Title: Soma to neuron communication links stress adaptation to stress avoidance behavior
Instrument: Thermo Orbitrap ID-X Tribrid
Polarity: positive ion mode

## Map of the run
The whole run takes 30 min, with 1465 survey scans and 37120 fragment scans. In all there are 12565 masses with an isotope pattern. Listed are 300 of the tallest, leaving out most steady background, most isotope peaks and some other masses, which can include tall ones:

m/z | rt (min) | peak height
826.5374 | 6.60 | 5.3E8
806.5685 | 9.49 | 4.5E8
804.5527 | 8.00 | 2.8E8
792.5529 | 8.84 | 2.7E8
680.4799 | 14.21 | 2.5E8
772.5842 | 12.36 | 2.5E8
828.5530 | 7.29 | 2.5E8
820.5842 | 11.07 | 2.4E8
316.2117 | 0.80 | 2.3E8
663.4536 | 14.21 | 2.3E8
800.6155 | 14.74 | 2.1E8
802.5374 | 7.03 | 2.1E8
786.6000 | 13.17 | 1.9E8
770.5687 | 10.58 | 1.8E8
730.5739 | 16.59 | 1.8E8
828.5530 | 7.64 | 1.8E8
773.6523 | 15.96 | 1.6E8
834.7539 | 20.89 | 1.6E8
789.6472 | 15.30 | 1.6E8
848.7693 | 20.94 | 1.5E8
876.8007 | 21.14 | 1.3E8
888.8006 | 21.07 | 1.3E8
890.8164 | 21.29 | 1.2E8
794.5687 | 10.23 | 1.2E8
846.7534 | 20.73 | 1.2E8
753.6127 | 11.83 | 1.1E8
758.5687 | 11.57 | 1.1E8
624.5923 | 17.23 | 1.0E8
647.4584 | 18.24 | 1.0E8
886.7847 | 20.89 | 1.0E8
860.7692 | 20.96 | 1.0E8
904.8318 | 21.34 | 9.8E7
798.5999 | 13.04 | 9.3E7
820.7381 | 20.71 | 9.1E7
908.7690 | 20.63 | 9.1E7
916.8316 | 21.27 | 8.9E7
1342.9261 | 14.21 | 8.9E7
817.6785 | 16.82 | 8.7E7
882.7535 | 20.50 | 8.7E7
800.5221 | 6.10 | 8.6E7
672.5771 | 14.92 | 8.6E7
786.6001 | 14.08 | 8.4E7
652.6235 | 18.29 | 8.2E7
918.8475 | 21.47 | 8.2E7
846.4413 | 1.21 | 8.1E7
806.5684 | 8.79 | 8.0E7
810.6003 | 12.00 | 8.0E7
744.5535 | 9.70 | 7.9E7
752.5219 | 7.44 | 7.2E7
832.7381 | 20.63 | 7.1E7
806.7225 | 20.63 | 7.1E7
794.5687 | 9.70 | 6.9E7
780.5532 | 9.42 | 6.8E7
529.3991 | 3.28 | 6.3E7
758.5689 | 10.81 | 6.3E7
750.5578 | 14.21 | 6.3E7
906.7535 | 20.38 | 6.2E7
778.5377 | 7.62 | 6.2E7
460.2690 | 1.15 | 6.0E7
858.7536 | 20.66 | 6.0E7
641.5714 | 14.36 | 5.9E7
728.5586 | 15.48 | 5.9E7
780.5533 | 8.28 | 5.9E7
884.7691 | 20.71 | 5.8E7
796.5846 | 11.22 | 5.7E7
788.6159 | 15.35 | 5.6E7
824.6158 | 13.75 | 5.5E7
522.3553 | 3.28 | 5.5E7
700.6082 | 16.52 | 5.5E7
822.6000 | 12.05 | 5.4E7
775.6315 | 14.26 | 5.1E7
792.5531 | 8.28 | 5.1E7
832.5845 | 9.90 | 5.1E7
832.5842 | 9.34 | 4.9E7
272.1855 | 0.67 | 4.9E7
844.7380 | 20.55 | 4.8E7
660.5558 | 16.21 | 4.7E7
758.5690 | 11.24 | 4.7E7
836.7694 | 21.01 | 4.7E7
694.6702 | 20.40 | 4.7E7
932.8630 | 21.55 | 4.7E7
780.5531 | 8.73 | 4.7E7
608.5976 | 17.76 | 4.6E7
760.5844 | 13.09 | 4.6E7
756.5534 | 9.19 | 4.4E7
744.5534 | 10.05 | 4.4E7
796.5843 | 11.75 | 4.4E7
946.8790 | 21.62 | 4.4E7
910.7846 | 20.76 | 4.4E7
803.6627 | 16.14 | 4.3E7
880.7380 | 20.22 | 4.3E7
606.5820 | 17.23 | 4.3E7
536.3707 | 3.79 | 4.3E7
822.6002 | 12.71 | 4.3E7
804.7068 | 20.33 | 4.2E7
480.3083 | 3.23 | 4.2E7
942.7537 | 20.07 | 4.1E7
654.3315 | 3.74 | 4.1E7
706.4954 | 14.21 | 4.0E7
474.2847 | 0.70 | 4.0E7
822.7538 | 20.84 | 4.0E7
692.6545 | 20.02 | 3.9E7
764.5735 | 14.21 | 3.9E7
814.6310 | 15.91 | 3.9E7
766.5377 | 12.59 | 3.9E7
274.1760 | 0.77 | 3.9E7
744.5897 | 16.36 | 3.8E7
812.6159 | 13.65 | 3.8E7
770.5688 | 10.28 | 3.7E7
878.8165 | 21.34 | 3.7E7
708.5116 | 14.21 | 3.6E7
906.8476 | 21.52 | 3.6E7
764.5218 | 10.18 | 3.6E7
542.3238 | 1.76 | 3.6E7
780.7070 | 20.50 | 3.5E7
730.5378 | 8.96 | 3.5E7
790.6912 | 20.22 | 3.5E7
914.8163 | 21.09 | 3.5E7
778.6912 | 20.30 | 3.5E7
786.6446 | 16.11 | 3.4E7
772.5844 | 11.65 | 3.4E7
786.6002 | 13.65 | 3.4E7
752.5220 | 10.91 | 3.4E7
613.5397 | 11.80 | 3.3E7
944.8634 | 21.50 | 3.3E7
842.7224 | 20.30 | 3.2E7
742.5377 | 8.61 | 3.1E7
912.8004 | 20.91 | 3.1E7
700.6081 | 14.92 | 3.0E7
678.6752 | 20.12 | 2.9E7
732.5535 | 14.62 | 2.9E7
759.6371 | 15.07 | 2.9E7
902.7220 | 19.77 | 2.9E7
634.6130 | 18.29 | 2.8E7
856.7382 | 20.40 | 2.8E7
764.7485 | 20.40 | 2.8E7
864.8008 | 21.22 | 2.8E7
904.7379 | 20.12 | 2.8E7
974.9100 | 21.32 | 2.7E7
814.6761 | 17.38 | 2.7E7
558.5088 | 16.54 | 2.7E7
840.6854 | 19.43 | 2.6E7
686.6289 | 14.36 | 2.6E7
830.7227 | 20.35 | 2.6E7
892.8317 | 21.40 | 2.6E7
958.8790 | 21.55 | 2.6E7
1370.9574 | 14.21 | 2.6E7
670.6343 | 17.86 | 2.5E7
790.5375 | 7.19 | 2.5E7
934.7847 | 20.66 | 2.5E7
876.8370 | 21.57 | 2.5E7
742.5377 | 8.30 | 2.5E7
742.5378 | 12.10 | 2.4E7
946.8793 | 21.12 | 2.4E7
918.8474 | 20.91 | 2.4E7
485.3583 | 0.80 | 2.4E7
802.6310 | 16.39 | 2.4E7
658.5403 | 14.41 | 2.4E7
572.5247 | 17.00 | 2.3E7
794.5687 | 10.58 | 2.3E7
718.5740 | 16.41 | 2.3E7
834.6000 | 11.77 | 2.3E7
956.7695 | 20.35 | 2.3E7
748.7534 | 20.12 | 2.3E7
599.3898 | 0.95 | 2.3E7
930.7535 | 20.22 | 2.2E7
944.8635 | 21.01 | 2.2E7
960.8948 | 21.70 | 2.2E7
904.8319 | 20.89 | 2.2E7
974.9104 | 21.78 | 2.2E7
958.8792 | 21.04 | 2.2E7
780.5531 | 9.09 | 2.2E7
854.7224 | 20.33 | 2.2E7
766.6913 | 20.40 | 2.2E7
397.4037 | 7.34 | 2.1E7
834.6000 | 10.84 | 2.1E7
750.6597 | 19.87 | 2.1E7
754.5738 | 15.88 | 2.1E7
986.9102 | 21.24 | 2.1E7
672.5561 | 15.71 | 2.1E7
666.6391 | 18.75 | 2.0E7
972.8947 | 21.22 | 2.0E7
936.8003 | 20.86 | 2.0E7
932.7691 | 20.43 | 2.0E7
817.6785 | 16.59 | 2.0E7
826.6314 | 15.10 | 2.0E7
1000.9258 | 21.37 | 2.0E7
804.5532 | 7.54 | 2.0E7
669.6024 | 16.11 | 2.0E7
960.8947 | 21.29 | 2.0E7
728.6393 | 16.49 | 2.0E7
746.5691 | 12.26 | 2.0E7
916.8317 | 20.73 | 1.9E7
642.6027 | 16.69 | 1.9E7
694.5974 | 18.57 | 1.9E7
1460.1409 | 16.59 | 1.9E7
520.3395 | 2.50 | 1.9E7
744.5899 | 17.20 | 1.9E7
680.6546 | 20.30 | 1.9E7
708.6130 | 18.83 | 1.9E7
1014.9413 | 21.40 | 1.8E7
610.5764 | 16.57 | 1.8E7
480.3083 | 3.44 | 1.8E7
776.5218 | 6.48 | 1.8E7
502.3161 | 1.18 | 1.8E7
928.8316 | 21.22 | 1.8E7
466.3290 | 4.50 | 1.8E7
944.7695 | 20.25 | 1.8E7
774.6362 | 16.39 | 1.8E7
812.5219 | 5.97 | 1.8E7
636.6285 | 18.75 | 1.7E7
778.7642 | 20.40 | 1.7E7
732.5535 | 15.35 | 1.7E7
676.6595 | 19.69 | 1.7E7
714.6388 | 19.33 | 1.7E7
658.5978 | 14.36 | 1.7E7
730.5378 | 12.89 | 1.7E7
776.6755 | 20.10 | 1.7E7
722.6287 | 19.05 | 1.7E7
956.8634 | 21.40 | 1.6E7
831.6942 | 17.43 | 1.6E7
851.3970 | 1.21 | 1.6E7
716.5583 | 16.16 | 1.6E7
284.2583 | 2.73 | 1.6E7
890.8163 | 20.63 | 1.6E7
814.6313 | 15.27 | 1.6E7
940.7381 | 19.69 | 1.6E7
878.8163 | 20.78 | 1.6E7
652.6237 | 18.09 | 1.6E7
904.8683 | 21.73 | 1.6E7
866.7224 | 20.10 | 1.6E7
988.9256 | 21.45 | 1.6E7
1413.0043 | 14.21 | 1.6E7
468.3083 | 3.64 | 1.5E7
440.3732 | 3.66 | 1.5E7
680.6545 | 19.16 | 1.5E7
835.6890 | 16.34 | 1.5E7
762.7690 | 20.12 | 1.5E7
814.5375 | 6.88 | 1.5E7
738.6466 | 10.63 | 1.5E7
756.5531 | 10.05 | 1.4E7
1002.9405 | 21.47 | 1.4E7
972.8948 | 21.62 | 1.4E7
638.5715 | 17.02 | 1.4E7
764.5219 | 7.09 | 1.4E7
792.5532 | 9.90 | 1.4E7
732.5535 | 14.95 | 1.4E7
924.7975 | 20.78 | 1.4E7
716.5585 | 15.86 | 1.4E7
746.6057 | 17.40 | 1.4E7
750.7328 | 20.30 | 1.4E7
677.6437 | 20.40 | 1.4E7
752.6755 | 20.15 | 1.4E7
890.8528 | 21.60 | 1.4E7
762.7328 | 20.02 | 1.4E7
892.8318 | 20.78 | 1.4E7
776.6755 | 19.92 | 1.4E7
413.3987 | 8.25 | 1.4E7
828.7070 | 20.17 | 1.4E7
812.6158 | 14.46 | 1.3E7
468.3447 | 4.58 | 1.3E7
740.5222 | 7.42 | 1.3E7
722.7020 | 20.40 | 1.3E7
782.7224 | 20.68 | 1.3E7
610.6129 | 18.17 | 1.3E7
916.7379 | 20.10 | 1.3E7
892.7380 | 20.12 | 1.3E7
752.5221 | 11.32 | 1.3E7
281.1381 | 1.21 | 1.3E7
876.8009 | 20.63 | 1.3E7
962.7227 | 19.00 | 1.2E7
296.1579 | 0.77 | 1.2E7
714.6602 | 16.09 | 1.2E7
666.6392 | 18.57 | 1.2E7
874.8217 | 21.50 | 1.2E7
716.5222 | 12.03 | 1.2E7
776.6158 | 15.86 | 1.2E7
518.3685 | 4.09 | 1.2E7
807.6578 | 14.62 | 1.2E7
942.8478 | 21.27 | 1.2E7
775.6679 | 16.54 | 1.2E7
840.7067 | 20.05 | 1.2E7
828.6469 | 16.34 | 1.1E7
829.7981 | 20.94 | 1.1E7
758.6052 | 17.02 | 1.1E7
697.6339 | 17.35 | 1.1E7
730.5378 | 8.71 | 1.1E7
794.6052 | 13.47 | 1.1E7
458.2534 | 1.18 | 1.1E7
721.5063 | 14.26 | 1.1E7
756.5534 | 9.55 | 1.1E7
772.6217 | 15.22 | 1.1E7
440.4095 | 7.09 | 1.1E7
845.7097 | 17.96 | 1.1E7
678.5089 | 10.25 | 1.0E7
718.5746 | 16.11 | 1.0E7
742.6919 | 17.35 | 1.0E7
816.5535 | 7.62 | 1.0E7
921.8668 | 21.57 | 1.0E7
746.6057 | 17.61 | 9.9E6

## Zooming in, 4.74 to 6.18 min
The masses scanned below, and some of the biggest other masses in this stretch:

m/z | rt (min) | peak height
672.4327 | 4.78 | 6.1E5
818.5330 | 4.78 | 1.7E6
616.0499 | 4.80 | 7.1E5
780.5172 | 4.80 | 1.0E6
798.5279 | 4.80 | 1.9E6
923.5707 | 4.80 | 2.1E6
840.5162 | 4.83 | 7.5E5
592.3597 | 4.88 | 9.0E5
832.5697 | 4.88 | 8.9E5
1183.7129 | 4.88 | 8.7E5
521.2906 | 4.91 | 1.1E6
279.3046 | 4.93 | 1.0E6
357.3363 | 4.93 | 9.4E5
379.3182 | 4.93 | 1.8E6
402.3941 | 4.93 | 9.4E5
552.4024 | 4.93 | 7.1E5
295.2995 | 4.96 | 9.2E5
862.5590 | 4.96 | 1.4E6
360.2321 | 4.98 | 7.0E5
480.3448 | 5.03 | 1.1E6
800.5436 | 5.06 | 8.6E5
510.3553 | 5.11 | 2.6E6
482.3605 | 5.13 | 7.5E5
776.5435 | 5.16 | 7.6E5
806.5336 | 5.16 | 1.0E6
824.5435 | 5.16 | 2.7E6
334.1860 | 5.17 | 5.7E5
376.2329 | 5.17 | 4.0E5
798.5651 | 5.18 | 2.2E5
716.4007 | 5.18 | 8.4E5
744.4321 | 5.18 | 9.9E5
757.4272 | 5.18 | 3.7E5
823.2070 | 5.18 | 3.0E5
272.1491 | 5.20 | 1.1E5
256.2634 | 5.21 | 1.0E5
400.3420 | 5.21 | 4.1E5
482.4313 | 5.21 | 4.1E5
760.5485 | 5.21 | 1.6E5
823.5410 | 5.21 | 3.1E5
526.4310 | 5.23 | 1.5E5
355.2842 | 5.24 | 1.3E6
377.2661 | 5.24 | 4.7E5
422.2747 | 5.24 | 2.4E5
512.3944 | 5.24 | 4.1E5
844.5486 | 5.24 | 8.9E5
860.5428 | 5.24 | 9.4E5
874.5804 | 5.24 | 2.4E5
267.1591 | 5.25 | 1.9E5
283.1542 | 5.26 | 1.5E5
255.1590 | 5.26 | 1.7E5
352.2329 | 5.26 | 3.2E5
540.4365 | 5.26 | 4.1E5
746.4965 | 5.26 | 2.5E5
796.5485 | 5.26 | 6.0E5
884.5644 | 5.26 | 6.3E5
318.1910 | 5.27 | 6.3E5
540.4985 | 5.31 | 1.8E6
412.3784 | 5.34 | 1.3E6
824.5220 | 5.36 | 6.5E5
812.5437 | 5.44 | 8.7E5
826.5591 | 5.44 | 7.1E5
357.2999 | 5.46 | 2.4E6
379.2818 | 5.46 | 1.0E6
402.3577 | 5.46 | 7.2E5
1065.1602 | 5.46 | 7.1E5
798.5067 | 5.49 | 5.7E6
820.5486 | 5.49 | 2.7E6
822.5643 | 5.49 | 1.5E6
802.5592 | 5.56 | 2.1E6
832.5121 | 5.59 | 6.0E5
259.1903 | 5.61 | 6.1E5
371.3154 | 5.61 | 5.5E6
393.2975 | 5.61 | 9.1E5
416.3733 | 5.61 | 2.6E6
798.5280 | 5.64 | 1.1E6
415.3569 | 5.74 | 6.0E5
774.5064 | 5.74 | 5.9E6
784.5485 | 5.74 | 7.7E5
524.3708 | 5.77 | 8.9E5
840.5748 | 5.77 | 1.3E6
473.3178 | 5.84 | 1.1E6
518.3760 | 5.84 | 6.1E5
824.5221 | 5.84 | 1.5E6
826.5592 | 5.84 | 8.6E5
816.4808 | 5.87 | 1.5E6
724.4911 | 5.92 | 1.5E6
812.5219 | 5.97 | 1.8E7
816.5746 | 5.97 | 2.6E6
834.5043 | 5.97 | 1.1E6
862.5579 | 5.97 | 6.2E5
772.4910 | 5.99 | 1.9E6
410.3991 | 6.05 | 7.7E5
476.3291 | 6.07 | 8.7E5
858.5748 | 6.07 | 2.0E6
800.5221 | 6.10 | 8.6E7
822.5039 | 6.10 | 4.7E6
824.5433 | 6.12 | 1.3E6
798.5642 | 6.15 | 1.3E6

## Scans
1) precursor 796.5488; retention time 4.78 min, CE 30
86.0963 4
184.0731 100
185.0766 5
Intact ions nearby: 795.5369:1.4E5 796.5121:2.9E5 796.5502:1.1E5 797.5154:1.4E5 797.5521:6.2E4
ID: Ion C44H79NO9P+, likely [M+H]+ of C44H78NO9P; structure open. (p = 0.95). Likely class: Glycerophospholipids.
Peak assignments: 184.0731 C5H15NO4P+

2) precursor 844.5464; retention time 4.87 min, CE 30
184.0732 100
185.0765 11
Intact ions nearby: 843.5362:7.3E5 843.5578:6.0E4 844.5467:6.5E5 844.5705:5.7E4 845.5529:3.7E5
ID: Ion formula probably C46H80NNaO9P+. Another ion of the same compound would help confirm this. (p = 0.79)

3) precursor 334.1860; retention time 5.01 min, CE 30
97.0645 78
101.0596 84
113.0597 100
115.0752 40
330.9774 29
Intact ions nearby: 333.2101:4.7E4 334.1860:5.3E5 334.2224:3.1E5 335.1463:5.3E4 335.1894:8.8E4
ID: The ion is C15H28NO7+. (p = 0.94).
Peak assignments: 97.0645 C6H9O+ | 101.0596 C5H9O2+ | 113.0597 C6H9O2+ | 115.0752 C6H11O2+

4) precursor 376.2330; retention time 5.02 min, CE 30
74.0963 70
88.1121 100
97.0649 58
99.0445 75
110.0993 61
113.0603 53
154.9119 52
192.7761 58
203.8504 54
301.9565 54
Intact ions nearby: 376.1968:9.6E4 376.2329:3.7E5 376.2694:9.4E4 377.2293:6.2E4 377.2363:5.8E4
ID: Ion formula probably C18H34NO7+. This scan alone may not settle the call. (p = 0.86).
Peak assignments: 74.0963 C4H12N+ | 88.1121 C5H14N+ | 97.0649 C6H9O+ | 99.0445 C5H7O2+ | 113.0603 C6H9O2+

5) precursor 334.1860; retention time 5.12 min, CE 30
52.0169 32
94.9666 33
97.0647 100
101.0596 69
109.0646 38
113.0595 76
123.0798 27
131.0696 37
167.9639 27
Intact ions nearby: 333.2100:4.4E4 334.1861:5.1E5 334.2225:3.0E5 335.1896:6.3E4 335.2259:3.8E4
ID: The ion is C15H28NO7+. (p = 0.97).
Peak assignments: 97.0647 C6H9O+ | 101.0596 C5H9O2+ | 109.0646 C7H9O+ | 113.0595 C6H9O2+ | 123.0798 C8H11O+ | 131.0696 C6H11O3+

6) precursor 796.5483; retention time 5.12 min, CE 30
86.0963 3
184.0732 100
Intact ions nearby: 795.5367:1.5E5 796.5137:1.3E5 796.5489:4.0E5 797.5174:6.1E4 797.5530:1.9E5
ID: Ion C44H79NO9P+, likely [M+H]+ of C44H78NO9P; structure open. (p = 0.96). Likely class: Glycerophospholipids.
Peak assignments: 184.0732 C5H15NO4P+

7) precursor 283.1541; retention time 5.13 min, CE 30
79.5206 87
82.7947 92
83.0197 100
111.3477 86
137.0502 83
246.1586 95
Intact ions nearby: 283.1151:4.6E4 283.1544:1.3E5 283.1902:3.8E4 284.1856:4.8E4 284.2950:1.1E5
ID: Ion formula probably C15H23O5+. This scan alone may not settle the call. Much of the strong signal is not assigned to this ion. The spectrum may be mixed.

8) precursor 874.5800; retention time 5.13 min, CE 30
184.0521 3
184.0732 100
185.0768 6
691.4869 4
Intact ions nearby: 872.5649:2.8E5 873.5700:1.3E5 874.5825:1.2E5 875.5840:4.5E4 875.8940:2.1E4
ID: Tentatively CCCCCCCCC=CCCCCCCCC(=O)OCC(COP(=O)([O-])OCC[N+](C)(C)C)OC(=O)CCCCC(=O)CC1C(O)CC(O)C1C=CC(O)CCCCC or a related isomer (C46H84NO12P, [M+H]+). (p = 0.51).
Peak assignments: 184.0732 C5H15NO4P+

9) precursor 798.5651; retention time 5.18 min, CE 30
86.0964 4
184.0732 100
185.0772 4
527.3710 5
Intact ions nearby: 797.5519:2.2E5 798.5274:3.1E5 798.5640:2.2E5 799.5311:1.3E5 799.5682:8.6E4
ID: [M+H]+ of PC 36:4;O, C44H80NO9P. (p = 0.96).
Peak assignments: 86.0964 C5H12N+ | 184.0732 C5H15NO4P+ | 527.3710 C26H56O8P+

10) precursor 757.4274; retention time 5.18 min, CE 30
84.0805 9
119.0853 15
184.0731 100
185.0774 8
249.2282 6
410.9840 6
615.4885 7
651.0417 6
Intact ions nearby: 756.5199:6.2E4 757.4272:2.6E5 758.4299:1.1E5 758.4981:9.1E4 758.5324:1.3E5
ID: By mass alone: 119.0853 C9H11+, 84.0805 C5H10N+.

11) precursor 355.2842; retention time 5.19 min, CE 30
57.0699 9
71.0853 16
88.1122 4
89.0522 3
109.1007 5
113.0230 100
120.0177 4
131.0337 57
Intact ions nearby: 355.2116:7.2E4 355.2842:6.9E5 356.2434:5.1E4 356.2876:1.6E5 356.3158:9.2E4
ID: Ion C21H39O4+, likely [M+H]+ of C21H38O4; structure open. (p = 0.98). Likely class: Fatty Acyls.
Peak assignments: 57.0699 C4H9+ | 71.0853 C5H11+ | 109.1007 C8H13+ | 113.0230 C5H5O3+ | 131.0337 C5H7O4+

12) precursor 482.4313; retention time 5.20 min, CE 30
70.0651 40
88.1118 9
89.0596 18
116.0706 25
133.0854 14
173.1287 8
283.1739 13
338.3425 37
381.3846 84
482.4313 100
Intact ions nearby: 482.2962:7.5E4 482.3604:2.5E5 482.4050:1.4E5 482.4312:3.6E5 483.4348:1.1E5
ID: By mass alone: 133.0854 C6H13O3+, 116.0706 C5H10NO2+, 89.0596 C4H9O2+, 88.1118 C5H14N+, 70.0651 C4H8N+. The spectrum may be mixed.

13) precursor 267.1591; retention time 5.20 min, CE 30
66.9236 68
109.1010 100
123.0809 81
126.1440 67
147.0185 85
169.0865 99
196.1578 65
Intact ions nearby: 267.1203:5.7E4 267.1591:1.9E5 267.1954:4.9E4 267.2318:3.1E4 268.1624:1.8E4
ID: The ion is C15H23O4+. This scan alone may not settle the call. Much of the strong signal is not assigned to this ion.

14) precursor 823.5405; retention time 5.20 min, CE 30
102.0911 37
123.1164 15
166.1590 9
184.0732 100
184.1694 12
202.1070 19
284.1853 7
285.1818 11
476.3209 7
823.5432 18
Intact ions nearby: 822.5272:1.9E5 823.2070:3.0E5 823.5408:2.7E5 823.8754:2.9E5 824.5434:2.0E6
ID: By mass alone: 166.1590 C11H20N+, 123.1164 C9H15+, 102.0911 C5H12NO+. The spectrum may be mixed.

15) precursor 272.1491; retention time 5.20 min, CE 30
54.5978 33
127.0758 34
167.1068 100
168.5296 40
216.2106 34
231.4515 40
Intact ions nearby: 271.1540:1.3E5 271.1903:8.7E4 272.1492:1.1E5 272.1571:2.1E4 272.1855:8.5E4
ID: Ion formula probably C13H22NO5+. Much of the strong signal is not assigned to this ion.

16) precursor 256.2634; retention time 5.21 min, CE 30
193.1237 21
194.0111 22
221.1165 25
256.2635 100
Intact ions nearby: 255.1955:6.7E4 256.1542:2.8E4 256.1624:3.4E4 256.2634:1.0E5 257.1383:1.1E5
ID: Ion formula probably C16H34NO+.

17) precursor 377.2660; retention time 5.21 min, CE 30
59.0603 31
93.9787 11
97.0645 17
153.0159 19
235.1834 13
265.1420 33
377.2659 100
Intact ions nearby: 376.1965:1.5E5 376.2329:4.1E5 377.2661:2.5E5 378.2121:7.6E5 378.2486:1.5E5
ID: Appears at about the same time as scan 11, and together they fit one molecule, C21H38O4, as [M+H]+ there and [M+Na]+ here. That would make the ion C21H38NaO4+.

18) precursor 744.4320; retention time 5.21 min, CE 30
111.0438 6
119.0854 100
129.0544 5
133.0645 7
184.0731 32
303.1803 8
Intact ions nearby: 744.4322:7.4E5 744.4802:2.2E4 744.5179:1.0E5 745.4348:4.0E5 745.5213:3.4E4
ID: By mass alone: 119.0854 C9H11+, 111.0438 C6H7O2+.

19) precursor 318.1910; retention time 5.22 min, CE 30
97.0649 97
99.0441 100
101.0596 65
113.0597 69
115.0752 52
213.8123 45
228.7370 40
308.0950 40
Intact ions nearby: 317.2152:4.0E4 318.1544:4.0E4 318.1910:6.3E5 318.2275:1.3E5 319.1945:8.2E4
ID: Ion formula probably C15H28NO6+. (p = 0.87).
Peak assignments: 97.0649 C6H9O+ | 99.0441 C5H7O2+ | 101.0596 C5H9O2+ | 113.0597 C6H9O2+ | 115.0752 C6H11O2+

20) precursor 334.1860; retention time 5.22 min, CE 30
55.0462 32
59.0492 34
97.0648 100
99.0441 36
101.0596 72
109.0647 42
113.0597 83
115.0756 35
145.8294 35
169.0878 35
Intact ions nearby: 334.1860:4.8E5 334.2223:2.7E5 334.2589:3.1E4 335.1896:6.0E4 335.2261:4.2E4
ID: The ion is C15H28NO7+. (p = 0.97).
Peak assignments: 59.0492 C3H7O+ | 97.0648 C6H9O+ | 99.0441 C5H7O2+ | 101.0596 C5H9O2+ | 109.0647 C7H9O+ | 113.0597 C6H9O2+ | 115.0756 C6H11O2+ | 169.0878 C12H11N+•

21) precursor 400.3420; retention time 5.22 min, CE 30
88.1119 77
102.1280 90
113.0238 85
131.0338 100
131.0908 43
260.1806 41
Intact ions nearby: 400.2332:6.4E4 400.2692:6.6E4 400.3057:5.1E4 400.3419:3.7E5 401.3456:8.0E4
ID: The ion is C23H46NO4+. (p = 0.96).
Peak assignments: 88.1119 C5H14N+ | 102.1280 C6H16N+ | 113.0238 C5H5O3+ | 131.0338 C5H7O4+

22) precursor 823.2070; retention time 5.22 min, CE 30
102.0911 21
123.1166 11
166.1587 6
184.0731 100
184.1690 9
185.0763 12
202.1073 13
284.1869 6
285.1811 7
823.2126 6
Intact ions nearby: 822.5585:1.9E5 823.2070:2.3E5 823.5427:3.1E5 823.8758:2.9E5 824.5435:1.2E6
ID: By mass alone: 166.1587 C11H20N+, 123.1166 C9H15+, 102.0911 C5H12NO+. The spectrum may be mixed.

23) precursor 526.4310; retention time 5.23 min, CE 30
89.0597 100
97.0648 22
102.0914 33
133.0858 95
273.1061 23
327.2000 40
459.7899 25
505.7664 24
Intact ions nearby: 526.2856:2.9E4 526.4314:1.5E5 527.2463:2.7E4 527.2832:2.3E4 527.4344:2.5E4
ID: The ion is C27H60NO8+. (p = 0.98). Likely class: Organooxygen compounds.
Peak assignments: 97.0648 C6H9O+ | 327.2000 C14H31O8+

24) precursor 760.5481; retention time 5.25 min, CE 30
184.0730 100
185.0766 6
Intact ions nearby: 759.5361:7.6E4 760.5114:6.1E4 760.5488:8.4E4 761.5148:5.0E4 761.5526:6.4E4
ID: Ion formula probably C41H79NO9P+. The spectrum may be mixed.
Peak assignments: 184.0730 C5H15NO4P+

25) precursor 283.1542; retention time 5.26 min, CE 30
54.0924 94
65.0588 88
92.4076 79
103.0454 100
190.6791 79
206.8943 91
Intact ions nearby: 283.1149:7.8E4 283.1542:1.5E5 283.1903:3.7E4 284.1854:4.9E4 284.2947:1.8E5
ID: Ion formula probably C15H23O5+. This scan alone may not settle the call. Much of the strong signal is not assigned to this ion. The spectrum may be mixed.

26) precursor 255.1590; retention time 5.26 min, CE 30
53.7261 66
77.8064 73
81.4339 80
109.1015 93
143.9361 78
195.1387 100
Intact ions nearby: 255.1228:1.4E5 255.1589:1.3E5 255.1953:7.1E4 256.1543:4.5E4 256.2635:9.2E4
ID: Ion formula probably C14H23O4+. This scan alone may not settle the call. Much of the strong signal is not assigned to this ion. The spectrum may be mixed.

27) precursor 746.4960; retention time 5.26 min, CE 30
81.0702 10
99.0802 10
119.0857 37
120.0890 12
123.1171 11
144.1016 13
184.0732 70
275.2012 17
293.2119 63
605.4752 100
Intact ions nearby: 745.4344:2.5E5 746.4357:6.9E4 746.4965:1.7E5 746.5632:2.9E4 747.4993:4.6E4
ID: Ion formula probably C39H73NO10P+. (p = 0.80). Likely class: Glycerophospholipids.
Peak assignments: 81.0702 C6H9+ | 99.0802 C6H11O+ | 119.0857 C9H11+ | 123.1171 C9H15+ | 144.1016 C7H14NO2+ | 184.0732 C5H15NO4P+ | 605.4752 C37H65O6+

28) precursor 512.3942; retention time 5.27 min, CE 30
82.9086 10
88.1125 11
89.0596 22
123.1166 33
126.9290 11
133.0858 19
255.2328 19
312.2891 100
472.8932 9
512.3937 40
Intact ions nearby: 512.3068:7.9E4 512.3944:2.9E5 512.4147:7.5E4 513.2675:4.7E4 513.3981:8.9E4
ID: Ion C29H54NO6+, likely [M+H]+ of C29H53NO6; structure open. This scan alone may not settle the call. (p = 0.71).
Peak assignments: 88.1125 C5H14N+ | 123.1166 C9H15+ | 312.2891 C19H38NO2+ | 512.3937 C29H54NO6+ precursor
Candidates for C29H53NO6 [M+H]+, with the chance of each: CCCCCCCCCCCCCC(=O)OCCN1C(C)(C)CC(OC(=O)CCC(=O)O)CC1(C)C (in silico): 13% | none of these: 87%

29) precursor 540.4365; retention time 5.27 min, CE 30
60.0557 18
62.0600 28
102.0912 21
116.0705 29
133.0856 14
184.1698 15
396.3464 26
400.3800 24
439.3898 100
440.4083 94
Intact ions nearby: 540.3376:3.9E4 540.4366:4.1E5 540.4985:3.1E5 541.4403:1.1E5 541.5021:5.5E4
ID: By mass alone: 133.0856 C6H13O3+, 116.0705 C5H10NO2+, 102.0912 C5H12NO+, 62.0600 C2H8NO+. The spectrum may be mixed.

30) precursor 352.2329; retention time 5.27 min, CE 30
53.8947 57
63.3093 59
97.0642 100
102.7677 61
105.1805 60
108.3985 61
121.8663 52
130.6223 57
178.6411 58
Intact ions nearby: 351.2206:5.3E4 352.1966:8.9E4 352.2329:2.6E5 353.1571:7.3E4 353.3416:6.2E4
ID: Ion formula probably C16H34NO7+. Much of the strong signal is not assigned to this ion.

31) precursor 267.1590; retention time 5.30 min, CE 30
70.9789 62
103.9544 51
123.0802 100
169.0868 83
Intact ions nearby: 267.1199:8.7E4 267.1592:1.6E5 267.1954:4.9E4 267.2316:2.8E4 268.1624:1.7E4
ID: Ion formula probably C15H23O4+. The spectrum may be mixed.

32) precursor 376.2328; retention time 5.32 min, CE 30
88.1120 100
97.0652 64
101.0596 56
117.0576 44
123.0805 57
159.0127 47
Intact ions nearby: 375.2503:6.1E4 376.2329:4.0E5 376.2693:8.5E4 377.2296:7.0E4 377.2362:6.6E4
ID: Ion formula probably C18H34NO7+. This scan alone may not settle the call. (p = 0.87).
Peak assignments: 88.1120 C5H14N+ | 97.0652 C6H9O+ | 101.0596 C5H9O2+ | 117.0576 C8H7N+• | 123.0805 C8H11O+

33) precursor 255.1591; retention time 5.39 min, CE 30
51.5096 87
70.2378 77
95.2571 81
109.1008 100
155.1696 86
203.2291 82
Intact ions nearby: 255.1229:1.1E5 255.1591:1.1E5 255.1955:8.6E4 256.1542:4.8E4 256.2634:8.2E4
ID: Ion formula probably C14H23O4+. This scan alone may not settle the call. Much of the strong signal is not assigned to this ion. The spectrum may be mixed.

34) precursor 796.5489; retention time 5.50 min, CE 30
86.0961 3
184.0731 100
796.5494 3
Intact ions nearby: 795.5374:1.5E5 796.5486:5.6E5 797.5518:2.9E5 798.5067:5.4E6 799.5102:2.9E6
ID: Ion C44H79NO9P+, likely [M+H]+ of C44H78NO9P; structure open. (p = 0.96). Likely class: Glycerophospholipids.
Peak assignments: 184.0731 C5H15NO4P+ | 796.5494 C44H79NO9P+ precursor

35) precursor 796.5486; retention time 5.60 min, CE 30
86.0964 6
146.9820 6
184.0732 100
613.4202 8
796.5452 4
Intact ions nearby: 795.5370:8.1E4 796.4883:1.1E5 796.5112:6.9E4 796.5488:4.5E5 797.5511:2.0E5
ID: Ion C44H79NO9P+, likely [M+H]+ of C44H78NO9P; structure open. (p = 0.95). Likely class: Glycerophospholipids.
Peak assignments: 86.0964 C5H12N+ | 184.0732 C5H15NO4P+ | 613.4202 C34H62O7P+ | 796.5452 C44H79NO9P+ precursor

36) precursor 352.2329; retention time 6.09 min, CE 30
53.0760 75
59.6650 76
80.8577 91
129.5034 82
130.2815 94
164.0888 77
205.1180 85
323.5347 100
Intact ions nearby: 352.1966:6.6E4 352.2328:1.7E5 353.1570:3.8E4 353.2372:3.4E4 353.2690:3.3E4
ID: Ion formula probably C16H34NO7+. Another ion of the same compound would help confirm this. Much of the strong signal is not assigned to this ion.

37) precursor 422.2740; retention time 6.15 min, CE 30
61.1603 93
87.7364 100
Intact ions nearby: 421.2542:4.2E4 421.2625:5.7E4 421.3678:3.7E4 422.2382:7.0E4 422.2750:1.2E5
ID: Ion formula probably C20H40NO8+. Another ion of the same compound would help confirm this. Much of the strong signal is not assigned to this ion.

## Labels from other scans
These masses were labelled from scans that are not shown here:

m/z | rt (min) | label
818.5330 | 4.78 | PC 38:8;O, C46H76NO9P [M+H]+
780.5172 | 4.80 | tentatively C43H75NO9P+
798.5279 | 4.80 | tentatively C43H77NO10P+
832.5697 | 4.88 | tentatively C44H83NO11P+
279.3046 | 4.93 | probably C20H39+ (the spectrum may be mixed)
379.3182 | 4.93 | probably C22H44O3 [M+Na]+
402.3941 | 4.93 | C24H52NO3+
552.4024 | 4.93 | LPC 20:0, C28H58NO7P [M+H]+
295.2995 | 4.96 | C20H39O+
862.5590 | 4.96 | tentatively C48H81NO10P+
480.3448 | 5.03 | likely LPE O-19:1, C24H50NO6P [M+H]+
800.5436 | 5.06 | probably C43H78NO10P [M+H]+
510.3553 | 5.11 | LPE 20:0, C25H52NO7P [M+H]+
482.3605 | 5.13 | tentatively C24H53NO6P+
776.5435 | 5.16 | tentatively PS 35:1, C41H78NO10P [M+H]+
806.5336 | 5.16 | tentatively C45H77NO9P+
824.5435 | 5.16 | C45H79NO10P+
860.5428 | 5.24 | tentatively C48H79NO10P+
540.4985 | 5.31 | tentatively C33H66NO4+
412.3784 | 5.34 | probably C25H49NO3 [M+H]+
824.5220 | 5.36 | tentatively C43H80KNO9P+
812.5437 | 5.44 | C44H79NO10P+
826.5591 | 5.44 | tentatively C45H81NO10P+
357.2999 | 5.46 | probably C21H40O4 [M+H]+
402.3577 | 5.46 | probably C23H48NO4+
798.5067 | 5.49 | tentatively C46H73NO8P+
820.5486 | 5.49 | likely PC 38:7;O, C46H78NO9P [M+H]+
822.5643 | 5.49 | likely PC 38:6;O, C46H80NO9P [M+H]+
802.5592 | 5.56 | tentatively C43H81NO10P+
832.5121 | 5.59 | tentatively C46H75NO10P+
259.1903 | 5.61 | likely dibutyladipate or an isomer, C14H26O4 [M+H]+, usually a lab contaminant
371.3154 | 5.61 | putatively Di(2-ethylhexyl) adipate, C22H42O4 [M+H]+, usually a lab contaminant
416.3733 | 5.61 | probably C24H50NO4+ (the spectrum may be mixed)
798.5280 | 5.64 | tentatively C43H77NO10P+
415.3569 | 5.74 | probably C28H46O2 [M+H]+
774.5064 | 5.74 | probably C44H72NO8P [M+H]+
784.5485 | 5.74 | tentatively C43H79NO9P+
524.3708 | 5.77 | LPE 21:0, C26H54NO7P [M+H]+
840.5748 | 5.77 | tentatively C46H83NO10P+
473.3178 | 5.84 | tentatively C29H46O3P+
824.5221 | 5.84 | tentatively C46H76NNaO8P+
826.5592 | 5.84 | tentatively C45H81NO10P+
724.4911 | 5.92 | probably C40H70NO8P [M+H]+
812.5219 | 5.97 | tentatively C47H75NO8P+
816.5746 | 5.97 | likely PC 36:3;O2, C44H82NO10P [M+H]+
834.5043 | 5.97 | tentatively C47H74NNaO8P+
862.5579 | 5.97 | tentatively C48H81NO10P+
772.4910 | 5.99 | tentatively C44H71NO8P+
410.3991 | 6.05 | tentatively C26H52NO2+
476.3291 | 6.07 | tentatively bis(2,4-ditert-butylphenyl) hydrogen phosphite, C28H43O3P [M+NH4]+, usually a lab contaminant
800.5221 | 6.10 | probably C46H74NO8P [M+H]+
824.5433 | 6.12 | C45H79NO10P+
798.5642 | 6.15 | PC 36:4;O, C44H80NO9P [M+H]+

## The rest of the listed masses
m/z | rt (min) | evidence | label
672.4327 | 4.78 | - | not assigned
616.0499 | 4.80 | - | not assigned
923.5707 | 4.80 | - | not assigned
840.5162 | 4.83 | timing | probably [M+Na]+ of the molecule that gives 818.5330 (PC 38:8;O)
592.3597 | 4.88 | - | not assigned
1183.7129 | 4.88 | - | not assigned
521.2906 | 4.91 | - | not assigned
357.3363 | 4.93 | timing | probably [M+H]+ of the molecule that gives 379.3182 (C22H44O3)
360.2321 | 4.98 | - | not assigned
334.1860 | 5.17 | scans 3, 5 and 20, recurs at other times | C15H28NO7+ (perhaps background, or a peak's tail)
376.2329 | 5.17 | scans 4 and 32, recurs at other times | tentatively C18H34NO7+ (perhaps background, or a peak's tail)
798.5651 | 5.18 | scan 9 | PC 36:4;O, C44H80NO9P [M+H]+
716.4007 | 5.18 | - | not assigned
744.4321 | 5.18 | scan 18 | not assigned
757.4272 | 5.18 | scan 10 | not assigned
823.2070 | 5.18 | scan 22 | not assigned
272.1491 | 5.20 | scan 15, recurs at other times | tentatively C13H22NO5+ (the spectrum may be mixed) (perhaps background, or a peak's tail)
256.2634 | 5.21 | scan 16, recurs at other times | tentatively C16H34NO+ (perhaps background, or a peak's tail)
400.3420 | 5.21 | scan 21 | C23H46NO4+
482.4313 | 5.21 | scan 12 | not assigned
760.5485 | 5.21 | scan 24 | tentatively C41H79NO9P+ (the spectrum may be mixed)
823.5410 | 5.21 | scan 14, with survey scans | probably an isotope peak of 823.2070
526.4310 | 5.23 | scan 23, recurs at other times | C27H60NO8+ (perhaps background, or a peak's tail)
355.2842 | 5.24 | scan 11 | probably C21H38O4 [M+H]+
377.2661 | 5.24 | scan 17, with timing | probably [M+Na]+ of the molecule that gives 355.2842 (C21H38O4)
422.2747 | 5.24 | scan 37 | tentatively C20H40NO8+ (the spectrum may be mixed)
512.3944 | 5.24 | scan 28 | probably C29H53NO6 [M+H]+
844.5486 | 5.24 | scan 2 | tentatively C46H80NNaO9P+
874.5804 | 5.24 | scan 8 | tentatively CCCCCCCCC=CCCCCCCCC(=O)OCC(COP(=O)([O-])OCC[N+](C)(C)C)OC(=O)CCCCC(=O)CC1C(O)CC(O)C1C=CC(O)CCCCC or an isomer, C46H84NO12P [M+H]+
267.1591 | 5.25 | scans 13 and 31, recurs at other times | probably C15H23O4+ (the spectrum may be mixed) (perhaps background, or a peak's tail)
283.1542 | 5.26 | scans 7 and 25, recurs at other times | tentatively C15H23O5+ (the spectrum may be mixed) (perhaps background, or a peak's tail)
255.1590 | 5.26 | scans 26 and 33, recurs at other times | tentatively C14H23O4+ (the spectrum may be mixed) (perhaps background, or a peak's tail)
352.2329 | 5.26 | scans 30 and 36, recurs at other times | tentatively C16H34NO7+ (the spectrum may be mixed) (perhaps background, or a peak's tail)
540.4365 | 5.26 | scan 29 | not assigned
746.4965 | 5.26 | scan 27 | tentatively C39H73NO10P+
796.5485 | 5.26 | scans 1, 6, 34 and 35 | probably C44H78NO9P [M+H]+
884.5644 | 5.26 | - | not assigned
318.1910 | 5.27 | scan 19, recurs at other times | tentatively C15H28NO6+ (perhaps background, or a peak's tail)
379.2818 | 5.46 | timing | probably [M+Na]+ of the molecule that gives 357.2999 (C21H40O4)
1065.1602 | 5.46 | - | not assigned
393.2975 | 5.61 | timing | probably [M+Na]+ of the molecule that gives 371.3154 (putatively Di(2-ethylhexyl) adipate), usually a lab contaminant
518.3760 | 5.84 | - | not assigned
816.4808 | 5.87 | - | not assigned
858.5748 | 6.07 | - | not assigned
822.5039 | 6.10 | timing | probably [M+Na]+ of the molecule that gives 800.5221 (C46H74NO8P)

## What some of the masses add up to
- At 4.78 min, 2 masses probably come from one molecule, PC 38:8;O (C46H76NO9P): 818.5330 [M+H]+ and 840.5162 [M+Na]+.
- At 4.93 min, 2 masses probably come from one molecule, C22H44O3: 379.3182 [M+Na]+ and 357.3363 [M+H]+.
- At 5.24 min, 2 masses probably come from one molecule, C21H38O4: 355.2842 [M+H]+ and 377.2661 [M+Na]+.
- At 5.46 min, 2 masses probably come from one molecule, C21H40O4: 357.2999 [M+H]+ and 379.2818 [M+Na]+.
- At 5.61 min, 2 masses probably come from one molecule, putatively Di(2-ethylhexyl) adipate (C22H42O4), usually a lab contaminant: 371.3154 [M+H]+ and 393.2975 [M+Na]+.
- At 6.10 min, 2 masses probably come from one molecule, C46H74NO8P: 800.5221 [M+H]+ and 822.5039 [M+Na]+.